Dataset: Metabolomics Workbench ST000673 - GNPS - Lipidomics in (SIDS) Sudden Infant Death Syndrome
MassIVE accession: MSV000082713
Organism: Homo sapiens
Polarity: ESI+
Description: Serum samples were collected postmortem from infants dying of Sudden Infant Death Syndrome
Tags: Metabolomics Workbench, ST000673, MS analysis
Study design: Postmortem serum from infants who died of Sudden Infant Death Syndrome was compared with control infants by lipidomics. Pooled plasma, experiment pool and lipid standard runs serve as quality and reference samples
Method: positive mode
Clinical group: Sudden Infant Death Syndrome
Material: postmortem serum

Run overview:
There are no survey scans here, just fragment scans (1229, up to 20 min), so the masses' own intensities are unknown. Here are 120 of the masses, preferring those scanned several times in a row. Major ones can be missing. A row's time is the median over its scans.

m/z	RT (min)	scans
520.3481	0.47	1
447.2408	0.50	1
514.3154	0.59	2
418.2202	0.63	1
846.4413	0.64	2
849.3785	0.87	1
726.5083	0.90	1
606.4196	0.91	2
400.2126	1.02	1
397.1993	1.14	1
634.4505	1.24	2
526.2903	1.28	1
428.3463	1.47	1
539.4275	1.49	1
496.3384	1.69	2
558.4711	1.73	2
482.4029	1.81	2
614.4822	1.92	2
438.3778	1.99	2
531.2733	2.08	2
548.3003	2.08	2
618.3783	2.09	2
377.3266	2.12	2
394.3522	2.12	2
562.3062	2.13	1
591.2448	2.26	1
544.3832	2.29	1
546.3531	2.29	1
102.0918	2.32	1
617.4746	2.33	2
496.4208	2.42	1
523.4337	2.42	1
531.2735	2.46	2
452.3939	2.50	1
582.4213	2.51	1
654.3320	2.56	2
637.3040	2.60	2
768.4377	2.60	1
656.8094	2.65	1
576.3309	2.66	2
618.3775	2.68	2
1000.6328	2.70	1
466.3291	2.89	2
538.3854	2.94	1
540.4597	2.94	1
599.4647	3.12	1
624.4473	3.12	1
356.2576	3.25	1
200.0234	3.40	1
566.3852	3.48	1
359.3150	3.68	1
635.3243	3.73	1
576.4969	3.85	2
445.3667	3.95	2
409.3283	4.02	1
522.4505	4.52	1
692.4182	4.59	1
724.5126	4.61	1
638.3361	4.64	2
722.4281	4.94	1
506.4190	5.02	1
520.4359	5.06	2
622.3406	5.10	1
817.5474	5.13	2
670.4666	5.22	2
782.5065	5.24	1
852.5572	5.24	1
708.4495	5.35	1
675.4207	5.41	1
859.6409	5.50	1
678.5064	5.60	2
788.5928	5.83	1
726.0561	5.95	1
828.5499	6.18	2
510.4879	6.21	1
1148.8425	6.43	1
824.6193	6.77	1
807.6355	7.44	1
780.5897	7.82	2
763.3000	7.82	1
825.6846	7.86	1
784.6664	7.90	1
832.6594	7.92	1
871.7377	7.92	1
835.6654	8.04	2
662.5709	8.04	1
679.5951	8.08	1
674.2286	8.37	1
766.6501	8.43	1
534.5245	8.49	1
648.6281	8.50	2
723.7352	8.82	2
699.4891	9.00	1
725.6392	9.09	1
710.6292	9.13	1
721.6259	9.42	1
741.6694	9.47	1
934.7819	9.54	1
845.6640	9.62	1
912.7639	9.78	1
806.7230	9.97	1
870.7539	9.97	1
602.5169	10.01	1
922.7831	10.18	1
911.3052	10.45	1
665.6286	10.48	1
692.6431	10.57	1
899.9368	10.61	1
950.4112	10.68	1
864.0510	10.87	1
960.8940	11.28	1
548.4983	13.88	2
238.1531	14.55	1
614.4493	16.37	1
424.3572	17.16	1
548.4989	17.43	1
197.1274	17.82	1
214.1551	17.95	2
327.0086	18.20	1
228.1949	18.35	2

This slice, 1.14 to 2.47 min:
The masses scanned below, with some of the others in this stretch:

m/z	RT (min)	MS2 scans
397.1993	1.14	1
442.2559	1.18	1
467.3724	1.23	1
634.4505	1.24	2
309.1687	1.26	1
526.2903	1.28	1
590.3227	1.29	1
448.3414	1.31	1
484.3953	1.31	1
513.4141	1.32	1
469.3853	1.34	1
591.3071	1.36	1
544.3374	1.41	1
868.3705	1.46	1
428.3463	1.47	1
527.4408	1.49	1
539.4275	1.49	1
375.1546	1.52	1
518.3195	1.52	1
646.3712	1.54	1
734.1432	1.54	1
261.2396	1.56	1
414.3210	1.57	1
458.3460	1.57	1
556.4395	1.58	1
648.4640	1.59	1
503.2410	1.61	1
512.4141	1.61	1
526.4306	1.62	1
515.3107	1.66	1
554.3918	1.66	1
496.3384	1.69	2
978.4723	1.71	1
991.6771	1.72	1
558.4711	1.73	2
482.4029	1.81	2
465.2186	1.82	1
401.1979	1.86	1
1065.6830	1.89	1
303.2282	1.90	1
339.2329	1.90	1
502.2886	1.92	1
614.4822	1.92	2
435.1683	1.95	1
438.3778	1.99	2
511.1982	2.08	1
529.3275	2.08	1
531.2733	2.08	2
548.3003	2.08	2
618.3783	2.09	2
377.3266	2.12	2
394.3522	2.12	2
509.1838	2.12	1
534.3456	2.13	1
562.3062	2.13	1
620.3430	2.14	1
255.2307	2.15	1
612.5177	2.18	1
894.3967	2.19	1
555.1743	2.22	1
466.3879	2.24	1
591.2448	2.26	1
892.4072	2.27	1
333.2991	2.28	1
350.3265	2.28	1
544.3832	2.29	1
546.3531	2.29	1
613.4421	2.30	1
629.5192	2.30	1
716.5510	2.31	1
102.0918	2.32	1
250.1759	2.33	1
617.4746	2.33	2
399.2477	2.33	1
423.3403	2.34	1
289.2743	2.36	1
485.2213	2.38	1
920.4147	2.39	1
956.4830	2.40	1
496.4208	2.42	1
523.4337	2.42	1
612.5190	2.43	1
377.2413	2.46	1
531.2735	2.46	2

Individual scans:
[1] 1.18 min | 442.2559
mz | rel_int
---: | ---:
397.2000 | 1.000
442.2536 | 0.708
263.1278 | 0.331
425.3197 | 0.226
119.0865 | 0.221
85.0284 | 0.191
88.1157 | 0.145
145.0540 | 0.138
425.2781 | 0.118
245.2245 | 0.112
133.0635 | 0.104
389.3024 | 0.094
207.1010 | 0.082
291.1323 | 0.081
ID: Losses from the precursor: C2H7N to 397.2000. Small ions: 119.0865 C9H11+, 85.0284 C4H5O2+.

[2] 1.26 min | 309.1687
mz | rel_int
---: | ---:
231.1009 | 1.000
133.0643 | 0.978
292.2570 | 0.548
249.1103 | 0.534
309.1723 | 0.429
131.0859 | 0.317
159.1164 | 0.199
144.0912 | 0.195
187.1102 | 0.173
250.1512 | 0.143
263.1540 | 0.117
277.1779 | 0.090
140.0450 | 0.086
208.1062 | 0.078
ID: Best ion formula, uncertain: C17H25O5+. This spectrum alone may not be enough to confirm it. Confidence 0.63.
Peak assignments:
131.0859: C10H11+
133.0643: C9H9O+
159.1164: C12H15+
231.1009: C14H15O3+
309.1723: C17H25O5+ precursor

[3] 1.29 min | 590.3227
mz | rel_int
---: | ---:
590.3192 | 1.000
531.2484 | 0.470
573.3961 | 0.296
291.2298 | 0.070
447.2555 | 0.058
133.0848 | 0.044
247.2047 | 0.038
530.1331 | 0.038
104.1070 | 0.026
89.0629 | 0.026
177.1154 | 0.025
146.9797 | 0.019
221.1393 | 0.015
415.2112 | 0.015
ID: Tentatively the lipid LPC 22:6 (C30H50NO7P, [M+Na]+). A better scan would help confirm this. Confidence 0.68.
Peak assignments:
104.1070: C5H14NO+
291.2298: C17H32NaO2+
447.2555: C29H35O4+
531.2484: C27H41NaO7P+ loss of C3H9N
590.3192: C30H50NNaO7P+ precursor

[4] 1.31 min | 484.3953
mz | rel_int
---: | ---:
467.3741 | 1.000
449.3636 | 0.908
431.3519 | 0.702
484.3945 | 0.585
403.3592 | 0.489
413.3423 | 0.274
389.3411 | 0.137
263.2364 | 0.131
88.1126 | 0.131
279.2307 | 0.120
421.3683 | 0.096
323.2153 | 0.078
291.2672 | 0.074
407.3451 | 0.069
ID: Formula candidates: C28H54NO5+ 0.44. Small ions: 88.1126 C5H14N+.

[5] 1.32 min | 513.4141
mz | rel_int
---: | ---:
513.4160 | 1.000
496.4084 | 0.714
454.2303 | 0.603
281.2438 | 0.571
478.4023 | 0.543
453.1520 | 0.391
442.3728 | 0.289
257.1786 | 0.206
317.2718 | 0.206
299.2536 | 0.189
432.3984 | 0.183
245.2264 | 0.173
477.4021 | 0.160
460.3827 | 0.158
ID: No annotation.

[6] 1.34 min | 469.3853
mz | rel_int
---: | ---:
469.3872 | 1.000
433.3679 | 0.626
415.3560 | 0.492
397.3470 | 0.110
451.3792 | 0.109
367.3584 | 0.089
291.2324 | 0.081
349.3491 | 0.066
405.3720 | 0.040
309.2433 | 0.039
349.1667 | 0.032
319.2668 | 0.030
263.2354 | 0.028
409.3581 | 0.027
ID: Ion C28H53O5+, likely [M+H]+ of C28H52O5; structure open. Confidence 0.86.
Peak assignments:
263.2354: C18H31O+
309.2433: C19H33O3+
349.3491: C24H45O+
367.3584: C24H47O2+
397.3470: C28H45O+
405.3720: C27H49O2+ loss of CH2O2 + H2O
415.3560: C28H47O2+ loss of 3 H2O
433.3679: C28H49O3+ loss of 2 H2O
451.3792: C28H51O4+ loss of H2O
469.3872: C28H53O5+ precursor

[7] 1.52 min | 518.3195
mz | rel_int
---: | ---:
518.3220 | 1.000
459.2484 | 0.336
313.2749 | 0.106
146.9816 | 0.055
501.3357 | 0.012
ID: Tentatively the lipid LPC 16:0 (C24H50NO7P, [M+Na]+). Confidence 0.63.
Peak assignments:
146.9816: C2H5NaO4P+
313.2749: C19H37O3+
459.2484: C21H41NaO7P+ loss of C3H9N
518.3220: C24H50NNaO7P+ precursor

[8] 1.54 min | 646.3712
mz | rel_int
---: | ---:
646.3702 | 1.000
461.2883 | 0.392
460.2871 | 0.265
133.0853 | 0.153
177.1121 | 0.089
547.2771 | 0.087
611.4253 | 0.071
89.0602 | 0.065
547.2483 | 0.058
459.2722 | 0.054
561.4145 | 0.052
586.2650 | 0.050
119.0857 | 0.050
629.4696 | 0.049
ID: Small ions: 119.0857 C9H11+, 89.0602 C4H9O2+.

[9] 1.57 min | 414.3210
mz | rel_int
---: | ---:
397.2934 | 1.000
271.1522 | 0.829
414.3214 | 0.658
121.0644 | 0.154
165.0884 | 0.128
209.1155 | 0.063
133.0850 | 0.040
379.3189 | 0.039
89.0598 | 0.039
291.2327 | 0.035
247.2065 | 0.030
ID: Ion C23H44NO5+, likely [M+NH4]+ of C23H40O5; structure open. A better scan would help confirm this. Confidence 0.89.
Ranked candidates for C23H40O5 [M+NH4]+:
0.28 CCCCCCC(C)(C)c1ccc(OCCOCCOCCOCCO)cc1
0.16 nonoxynol 4, CCCCCCCCCc1ccc(OCCOCCOCCOCCO)cc1
0.05 CC(C)CCCCCCc1ccc(OCCOCCOCCOCCO)cc1
0.03 CCCCCC(C)(CC)c1ccc(OCCOCCOCCOCCO)cc1
0.48 something else
Peak assignments:
121.0644: C8H9O+
397.2934: C23H41O5+ loss of NH3
414.3214: C23H44NO5+ precursor

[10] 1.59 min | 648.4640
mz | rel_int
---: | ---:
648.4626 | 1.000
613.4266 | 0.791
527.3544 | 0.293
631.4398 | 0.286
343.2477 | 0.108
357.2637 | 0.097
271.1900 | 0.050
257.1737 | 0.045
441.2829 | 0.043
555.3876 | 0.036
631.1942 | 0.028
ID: Losses from the precursor: NH3 to 631.4398, H2O + NH3 to 613.4266.

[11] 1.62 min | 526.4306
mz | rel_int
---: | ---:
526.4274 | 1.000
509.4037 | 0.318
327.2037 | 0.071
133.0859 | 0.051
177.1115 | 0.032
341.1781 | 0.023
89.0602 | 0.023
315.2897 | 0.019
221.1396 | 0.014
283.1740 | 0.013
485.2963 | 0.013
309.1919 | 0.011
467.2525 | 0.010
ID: Losses from the precursor: NH3 to 509.4037. Small ions: 89.0602 C4H9O2+.

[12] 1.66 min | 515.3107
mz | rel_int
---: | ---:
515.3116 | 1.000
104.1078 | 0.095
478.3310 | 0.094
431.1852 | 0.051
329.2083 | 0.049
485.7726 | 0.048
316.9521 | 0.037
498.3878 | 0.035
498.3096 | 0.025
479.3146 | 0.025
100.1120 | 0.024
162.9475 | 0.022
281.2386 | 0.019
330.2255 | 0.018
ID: Small ions: 104.1078 C5H14NO+, 100.1120 C6H14N+.

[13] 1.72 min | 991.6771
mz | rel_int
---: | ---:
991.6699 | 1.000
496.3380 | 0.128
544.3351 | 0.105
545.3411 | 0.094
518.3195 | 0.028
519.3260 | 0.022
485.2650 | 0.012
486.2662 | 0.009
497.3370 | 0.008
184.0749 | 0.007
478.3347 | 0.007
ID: Best ion formula, uncertain: C48H101N2O14P2+. Another ion of the same compound would help confirm this.

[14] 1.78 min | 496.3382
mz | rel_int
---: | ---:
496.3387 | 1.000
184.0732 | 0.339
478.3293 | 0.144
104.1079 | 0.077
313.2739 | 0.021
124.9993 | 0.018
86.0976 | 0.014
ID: lysophosphatidylcholine; LPC 16:0; C24H50NO7P; [M+H]+.
Peak assignments:
86.0976: C5H12N+
104.1079: C5H14NO+
124.9993: C2H6O4P+
184.0732: C5H15NO4P+
313.2739: C19H37O3+
478.3293: C24H49NO6P+ loss of H2O
496.3387: C24H51NO7P+ precursor

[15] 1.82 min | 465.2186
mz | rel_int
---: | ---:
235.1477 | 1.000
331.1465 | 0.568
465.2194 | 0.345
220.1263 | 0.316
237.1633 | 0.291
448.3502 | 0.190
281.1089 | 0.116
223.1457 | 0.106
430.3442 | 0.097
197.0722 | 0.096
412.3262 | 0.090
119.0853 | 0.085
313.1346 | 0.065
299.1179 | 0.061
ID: Formula candidates: C28H34O4P+ 0.55. Under C28H34O4P+: peaks explained: 223.1457 C10H24O3P+, 119.0853 C9H11+.

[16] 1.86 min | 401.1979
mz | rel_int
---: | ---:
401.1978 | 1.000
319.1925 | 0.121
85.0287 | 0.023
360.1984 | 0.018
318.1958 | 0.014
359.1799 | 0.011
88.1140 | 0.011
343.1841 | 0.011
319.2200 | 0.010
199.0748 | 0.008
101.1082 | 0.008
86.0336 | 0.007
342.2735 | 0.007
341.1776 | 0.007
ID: Small ions: 101.1082 C5H13N2+, 85.0287 C4H5O2+.

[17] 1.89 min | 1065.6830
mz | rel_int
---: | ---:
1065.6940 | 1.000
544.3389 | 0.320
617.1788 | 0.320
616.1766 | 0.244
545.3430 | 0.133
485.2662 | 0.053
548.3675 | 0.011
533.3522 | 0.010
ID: Ion formula C52H104N2NaO14P2+; adduct and structure open. Another ion of the same compound would help confirm this.

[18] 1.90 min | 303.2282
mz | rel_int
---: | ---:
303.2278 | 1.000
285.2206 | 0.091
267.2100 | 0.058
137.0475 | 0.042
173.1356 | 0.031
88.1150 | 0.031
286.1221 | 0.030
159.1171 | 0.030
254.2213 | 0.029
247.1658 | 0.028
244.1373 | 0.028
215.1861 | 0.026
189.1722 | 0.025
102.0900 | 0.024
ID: Losses from the precursor: C4H8 to 247.1658.

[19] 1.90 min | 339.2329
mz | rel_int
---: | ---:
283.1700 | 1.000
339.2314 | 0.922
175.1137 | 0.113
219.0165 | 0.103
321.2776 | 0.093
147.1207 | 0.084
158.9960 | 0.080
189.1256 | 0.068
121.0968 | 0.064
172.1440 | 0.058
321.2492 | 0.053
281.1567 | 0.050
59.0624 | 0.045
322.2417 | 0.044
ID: Losses from the precursor: C4H8 to 283.1700. Small ions: 172.1440 C8H18N3O+, 121.0968 C4H13N2O2+.

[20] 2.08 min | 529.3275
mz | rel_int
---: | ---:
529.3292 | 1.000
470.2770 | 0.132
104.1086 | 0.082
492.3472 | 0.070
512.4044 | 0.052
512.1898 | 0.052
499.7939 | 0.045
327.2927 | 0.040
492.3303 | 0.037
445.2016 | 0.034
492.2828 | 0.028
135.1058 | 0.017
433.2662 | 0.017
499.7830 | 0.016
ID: Best ion formula, uncertain: C26H51NaO7P+. Another ion of the same compound would help confirm this.

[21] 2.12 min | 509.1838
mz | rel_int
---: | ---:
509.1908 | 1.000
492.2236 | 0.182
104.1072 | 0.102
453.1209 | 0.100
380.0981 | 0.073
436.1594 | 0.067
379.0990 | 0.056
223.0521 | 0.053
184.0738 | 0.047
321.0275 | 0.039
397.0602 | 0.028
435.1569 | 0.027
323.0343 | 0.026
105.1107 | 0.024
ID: Losses from the precursor: C4H8 to 453.1209. Small ions: 104.1072 C5H14NO+.

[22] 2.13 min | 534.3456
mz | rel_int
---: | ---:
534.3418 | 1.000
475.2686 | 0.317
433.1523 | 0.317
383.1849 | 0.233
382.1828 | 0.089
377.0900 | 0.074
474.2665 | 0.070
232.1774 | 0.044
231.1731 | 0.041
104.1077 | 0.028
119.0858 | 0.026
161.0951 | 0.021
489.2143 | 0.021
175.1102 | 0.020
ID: Small ions: 119.0858 C9H11+, 104.1077 C5H14NO+.

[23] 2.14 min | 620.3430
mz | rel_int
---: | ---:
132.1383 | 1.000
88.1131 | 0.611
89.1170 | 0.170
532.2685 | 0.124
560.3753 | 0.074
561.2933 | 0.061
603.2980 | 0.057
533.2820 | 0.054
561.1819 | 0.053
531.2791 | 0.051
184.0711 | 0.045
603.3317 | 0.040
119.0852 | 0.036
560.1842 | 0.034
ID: Small ions: 132.1383 C7H18NO+, 88.1131 C5H14N+.

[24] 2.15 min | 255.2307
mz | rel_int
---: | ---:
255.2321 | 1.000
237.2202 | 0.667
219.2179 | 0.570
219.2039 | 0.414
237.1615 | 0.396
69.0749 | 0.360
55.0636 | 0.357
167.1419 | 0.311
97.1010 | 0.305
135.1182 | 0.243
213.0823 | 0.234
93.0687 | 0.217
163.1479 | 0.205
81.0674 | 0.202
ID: Ion C16H31O2+, likely [M+H]+ of C16H30O2; structure open.

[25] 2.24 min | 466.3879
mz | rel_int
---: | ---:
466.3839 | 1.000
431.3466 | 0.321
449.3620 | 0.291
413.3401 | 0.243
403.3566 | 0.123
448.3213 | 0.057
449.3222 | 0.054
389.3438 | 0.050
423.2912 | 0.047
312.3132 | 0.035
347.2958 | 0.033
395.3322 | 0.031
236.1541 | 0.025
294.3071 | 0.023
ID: Losses from the precursor: NH3 to 449.3620.

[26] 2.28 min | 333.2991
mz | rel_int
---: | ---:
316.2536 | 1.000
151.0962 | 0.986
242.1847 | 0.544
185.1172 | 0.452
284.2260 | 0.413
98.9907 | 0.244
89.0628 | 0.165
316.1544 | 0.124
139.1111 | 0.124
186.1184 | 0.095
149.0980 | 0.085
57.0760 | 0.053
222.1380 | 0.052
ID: Best ion formula, uncertain: C19H41O4+. A better scan would help confirm this.

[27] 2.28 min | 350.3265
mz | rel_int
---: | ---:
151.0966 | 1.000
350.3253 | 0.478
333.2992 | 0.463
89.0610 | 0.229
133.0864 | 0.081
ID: Tentatively 2-[2-(2-tridecoxyethoxy)ethoxy]ethanol, CCCCCCCCCCCCCOCCOCCOCCO or a related isomer (C19H40O4, [M+NH4]+). Confidence 0.51. Likely class: Organooxygen compounds.
Peak assignments:
151.0966: C6H15O4+
333.2992: C19H41O4+ loss of NH3
350.3253: C19H44NO4+ precursor

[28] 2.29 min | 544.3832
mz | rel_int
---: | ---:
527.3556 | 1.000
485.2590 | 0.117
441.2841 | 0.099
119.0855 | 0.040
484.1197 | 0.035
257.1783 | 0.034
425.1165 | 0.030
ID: Formula candidates: C29H54NO8+ 0.57. Top candidate: [M+NH4]+ of C29H50O8. Under C29H54NO8+: fragment formulas: 527.3556 C29H51O8+, 441.2841 C24H41O7+, 119.0855 C9H11+. Losses from the precursor: NH3 to 527.3556.

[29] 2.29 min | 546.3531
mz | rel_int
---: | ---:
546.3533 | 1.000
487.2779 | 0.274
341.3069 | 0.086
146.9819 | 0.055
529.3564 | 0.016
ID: Likely the lipid LPC 18:0 (C26H54NO7P, [M+Na]+). Confidence 0.74.
Peak assignments:
146.9819: C2H5NaO4P+
341.3069: C21H41O3+
487.2779: C23H45NaO7P+ loss of C3H9N
546.3533: C26H54NNaO7P+ precursor

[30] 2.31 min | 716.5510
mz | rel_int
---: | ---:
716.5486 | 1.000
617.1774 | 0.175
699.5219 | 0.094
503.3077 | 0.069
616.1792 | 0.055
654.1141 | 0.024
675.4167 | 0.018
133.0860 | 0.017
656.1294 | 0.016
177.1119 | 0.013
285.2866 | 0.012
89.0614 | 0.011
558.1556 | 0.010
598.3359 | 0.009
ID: Best ion formula, uncertain: C36H78NO12+. This spectrum alone may not be enough to confirm it.

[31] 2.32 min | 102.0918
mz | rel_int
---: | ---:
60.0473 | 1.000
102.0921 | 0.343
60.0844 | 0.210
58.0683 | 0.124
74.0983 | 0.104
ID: Best ion formula, uncertain: C5H12NO+.

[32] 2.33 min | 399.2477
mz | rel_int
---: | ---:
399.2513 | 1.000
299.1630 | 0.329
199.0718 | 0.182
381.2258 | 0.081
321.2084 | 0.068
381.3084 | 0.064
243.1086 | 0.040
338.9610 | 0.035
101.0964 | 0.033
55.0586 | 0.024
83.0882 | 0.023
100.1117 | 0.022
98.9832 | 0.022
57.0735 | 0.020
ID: Tentatively Tri(butoxyethyl)phosphate, CCCCOCCOP(=O)(OCCOCCCC)OCCOCCCC or a related isomer (C18H39O7P, [M+H]+). Confidence 0.61.
Ranked candidates for C18H39O7P [M+H]+:
0.14 Tri(butoxyethyl)phosphate, CCCCOCCOP(=O)(OCCOCCCC)OCCOCCCC
0.04 tris[1-(2-methylpropoxy)ethyl] phosphate, CC(C)COC(C)OP(=O)(OC(C)OCC(C)C)OC(C)OCC(C)C
0.82 something else
Peak assignments:
98.9832: H4O4P+
101.0964: C6H13O+
199.0718: C6H16O5P+
299.1630: C12H28O6P+
399.2513: C18H40O7P+ precursor

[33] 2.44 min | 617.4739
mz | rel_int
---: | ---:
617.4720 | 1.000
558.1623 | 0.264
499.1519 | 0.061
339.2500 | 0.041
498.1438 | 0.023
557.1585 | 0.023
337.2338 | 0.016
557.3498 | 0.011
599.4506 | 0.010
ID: Ion formula C36H66NaO6+; adduct and structure open. Another ion of the same compound would help confirm this.

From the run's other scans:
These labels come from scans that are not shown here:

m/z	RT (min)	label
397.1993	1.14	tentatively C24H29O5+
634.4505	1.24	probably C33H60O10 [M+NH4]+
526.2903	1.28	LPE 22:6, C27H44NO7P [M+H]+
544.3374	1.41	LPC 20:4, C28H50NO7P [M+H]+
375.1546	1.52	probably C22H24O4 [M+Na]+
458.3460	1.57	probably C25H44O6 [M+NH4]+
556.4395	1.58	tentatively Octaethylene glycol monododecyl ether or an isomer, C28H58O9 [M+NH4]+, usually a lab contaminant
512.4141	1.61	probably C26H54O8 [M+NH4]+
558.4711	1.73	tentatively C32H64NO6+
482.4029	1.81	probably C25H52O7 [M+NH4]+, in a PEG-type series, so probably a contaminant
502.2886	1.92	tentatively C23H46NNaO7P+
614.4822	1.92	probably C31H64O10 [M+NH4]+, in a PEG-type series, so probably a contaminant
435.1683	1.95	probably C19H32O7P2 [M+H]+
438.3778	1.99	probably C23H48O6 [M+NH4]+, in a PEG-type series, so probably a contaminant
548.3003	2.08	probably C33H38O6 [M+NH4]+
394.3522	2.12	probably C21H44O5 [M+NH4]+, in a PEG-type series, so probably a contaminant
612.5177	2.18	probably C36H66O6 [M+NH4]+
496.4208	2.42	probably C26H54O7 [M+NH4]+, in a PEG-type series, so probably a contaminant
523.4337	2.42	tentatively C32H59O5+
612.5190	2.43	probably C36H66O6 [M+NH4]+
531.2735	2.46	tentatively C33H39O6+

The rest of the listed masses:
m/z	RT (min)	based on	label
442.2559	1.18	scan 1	no label
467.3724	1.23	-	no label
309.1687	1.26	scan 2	tentatively C17H25O5+
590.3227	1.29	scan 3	tentatively LPC 22:6, C30H50NO7P [M+Na]+
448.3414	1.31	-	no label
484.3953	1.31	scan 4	no label
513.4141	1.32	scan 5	no label
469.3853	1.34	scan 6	probably C28H52O5 [M+H]+
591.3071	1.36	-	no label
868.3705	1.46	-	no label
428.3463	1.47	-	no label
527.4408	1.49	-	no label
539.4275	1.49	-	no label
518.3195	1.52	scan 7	tentatively LPC 16:0, C24H50NO7P [M+Na]+
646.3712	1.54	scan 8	no label
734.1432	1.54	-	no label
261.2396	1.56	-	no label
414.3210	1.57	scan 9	probably C23H40O5 [M+NH4]+
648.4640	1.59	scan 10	no label
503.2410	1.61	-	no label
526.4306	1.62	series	likely an ethoxylated polymer, one of a series with steps of C2H4O
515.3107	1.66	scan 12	no label
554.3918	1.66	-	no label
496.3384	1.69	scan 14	LPC 16:0, C24H50NO7P [M+H]+
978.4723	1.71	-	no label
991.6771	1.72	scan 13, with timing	probably [2M+H]+ of the molecule that gives 496.3384 (LPC 16:0)
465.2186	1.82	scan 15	no label
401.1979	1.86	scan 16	no label
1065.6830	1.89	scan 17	probably C52H104N2NaO14P2+
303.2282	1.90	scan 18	no label
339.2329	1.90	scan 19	no label
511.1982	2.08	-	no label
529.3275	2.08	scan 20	tentatively C26H51NaO7P+
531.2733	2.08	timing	probably [M+H]+ of the molecule that gives 548.3003 (C33H38O6)
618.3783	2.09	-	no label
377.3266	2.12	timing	probably [M+H]+ of the molecule that gives 394.3522 (C21H44O5), in a PEG-type series, so probably a contaminant
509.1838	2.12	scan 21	no label
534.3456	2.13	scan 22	no label
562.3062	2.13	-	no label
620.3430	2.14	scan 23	no label
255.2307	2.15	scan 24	probably C16H30O2 [M+H]+
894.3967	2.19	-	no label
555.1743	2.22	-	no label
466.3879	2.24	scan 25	no label
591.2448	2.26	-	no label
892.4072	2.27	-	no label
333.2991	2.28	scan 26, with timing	probably [M+H]+ of the molecule that gives 350.3265 (tentatively 2-[2-(2-tridecoxyethoxy)ethoxy]ethanol or an isomer), usually a lab contaminant
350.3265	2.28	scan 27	tentatively 2-[2-(2-tridecoxyethoxy)ethoxy]ethanol or an isomer, C19H40O4 [M+NH4]+, usually a lab contaminant
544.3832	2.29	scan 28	no label
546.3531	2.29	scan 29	likely LPC 18:0, C26H54NO7P [M+Na]+
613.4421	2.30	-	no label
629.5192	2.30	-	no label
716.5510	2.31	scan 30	tentatively C36H78NO12+
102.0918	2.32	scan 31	tentatively C5H12NO+
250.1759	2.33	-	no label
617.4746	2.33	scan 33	probably C36H66NaO6+
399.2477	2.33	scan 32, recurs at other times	tentatively Tri(butoxyethyl)phosphate or an isomer, C18H39O7P [M+H]+, usually a lab contaminant (perhaps background, or a peak's tail)
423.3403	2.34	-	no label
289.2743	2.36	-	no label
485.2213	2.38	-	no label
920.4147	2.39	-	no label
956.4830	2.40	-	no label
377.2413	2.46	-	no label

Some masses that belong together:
- At 1.69 min, 2 masses probably come from one molecule, LPC 16:0 (C24H50NO7P): 496.3384 [M+H]+ and 991.6771 [2M+H]+.
- At 2.08 min, 2 masses probably come from one molecule, C33H38O6: 548.3003 [M+NH4]+ and 531.2733 [M+H]+.
- At 2.12 min, 2 masses probably come from one molecule, C21H44O5, in a PEG-type series, so probably a contaminant: 394.3522 [M+NH4]+ and 377.3266 [M+H]+.
- At 2.28 min, 2 masses probably come from one molecule, tentatively 2-[2-(2-tridecoxyethoxy)ethoxy]ethanol or an isomer (C19H40O4), usually a lab contaminant: 350.3265 [M+NH4]+ and 333.2991 [M+H]+.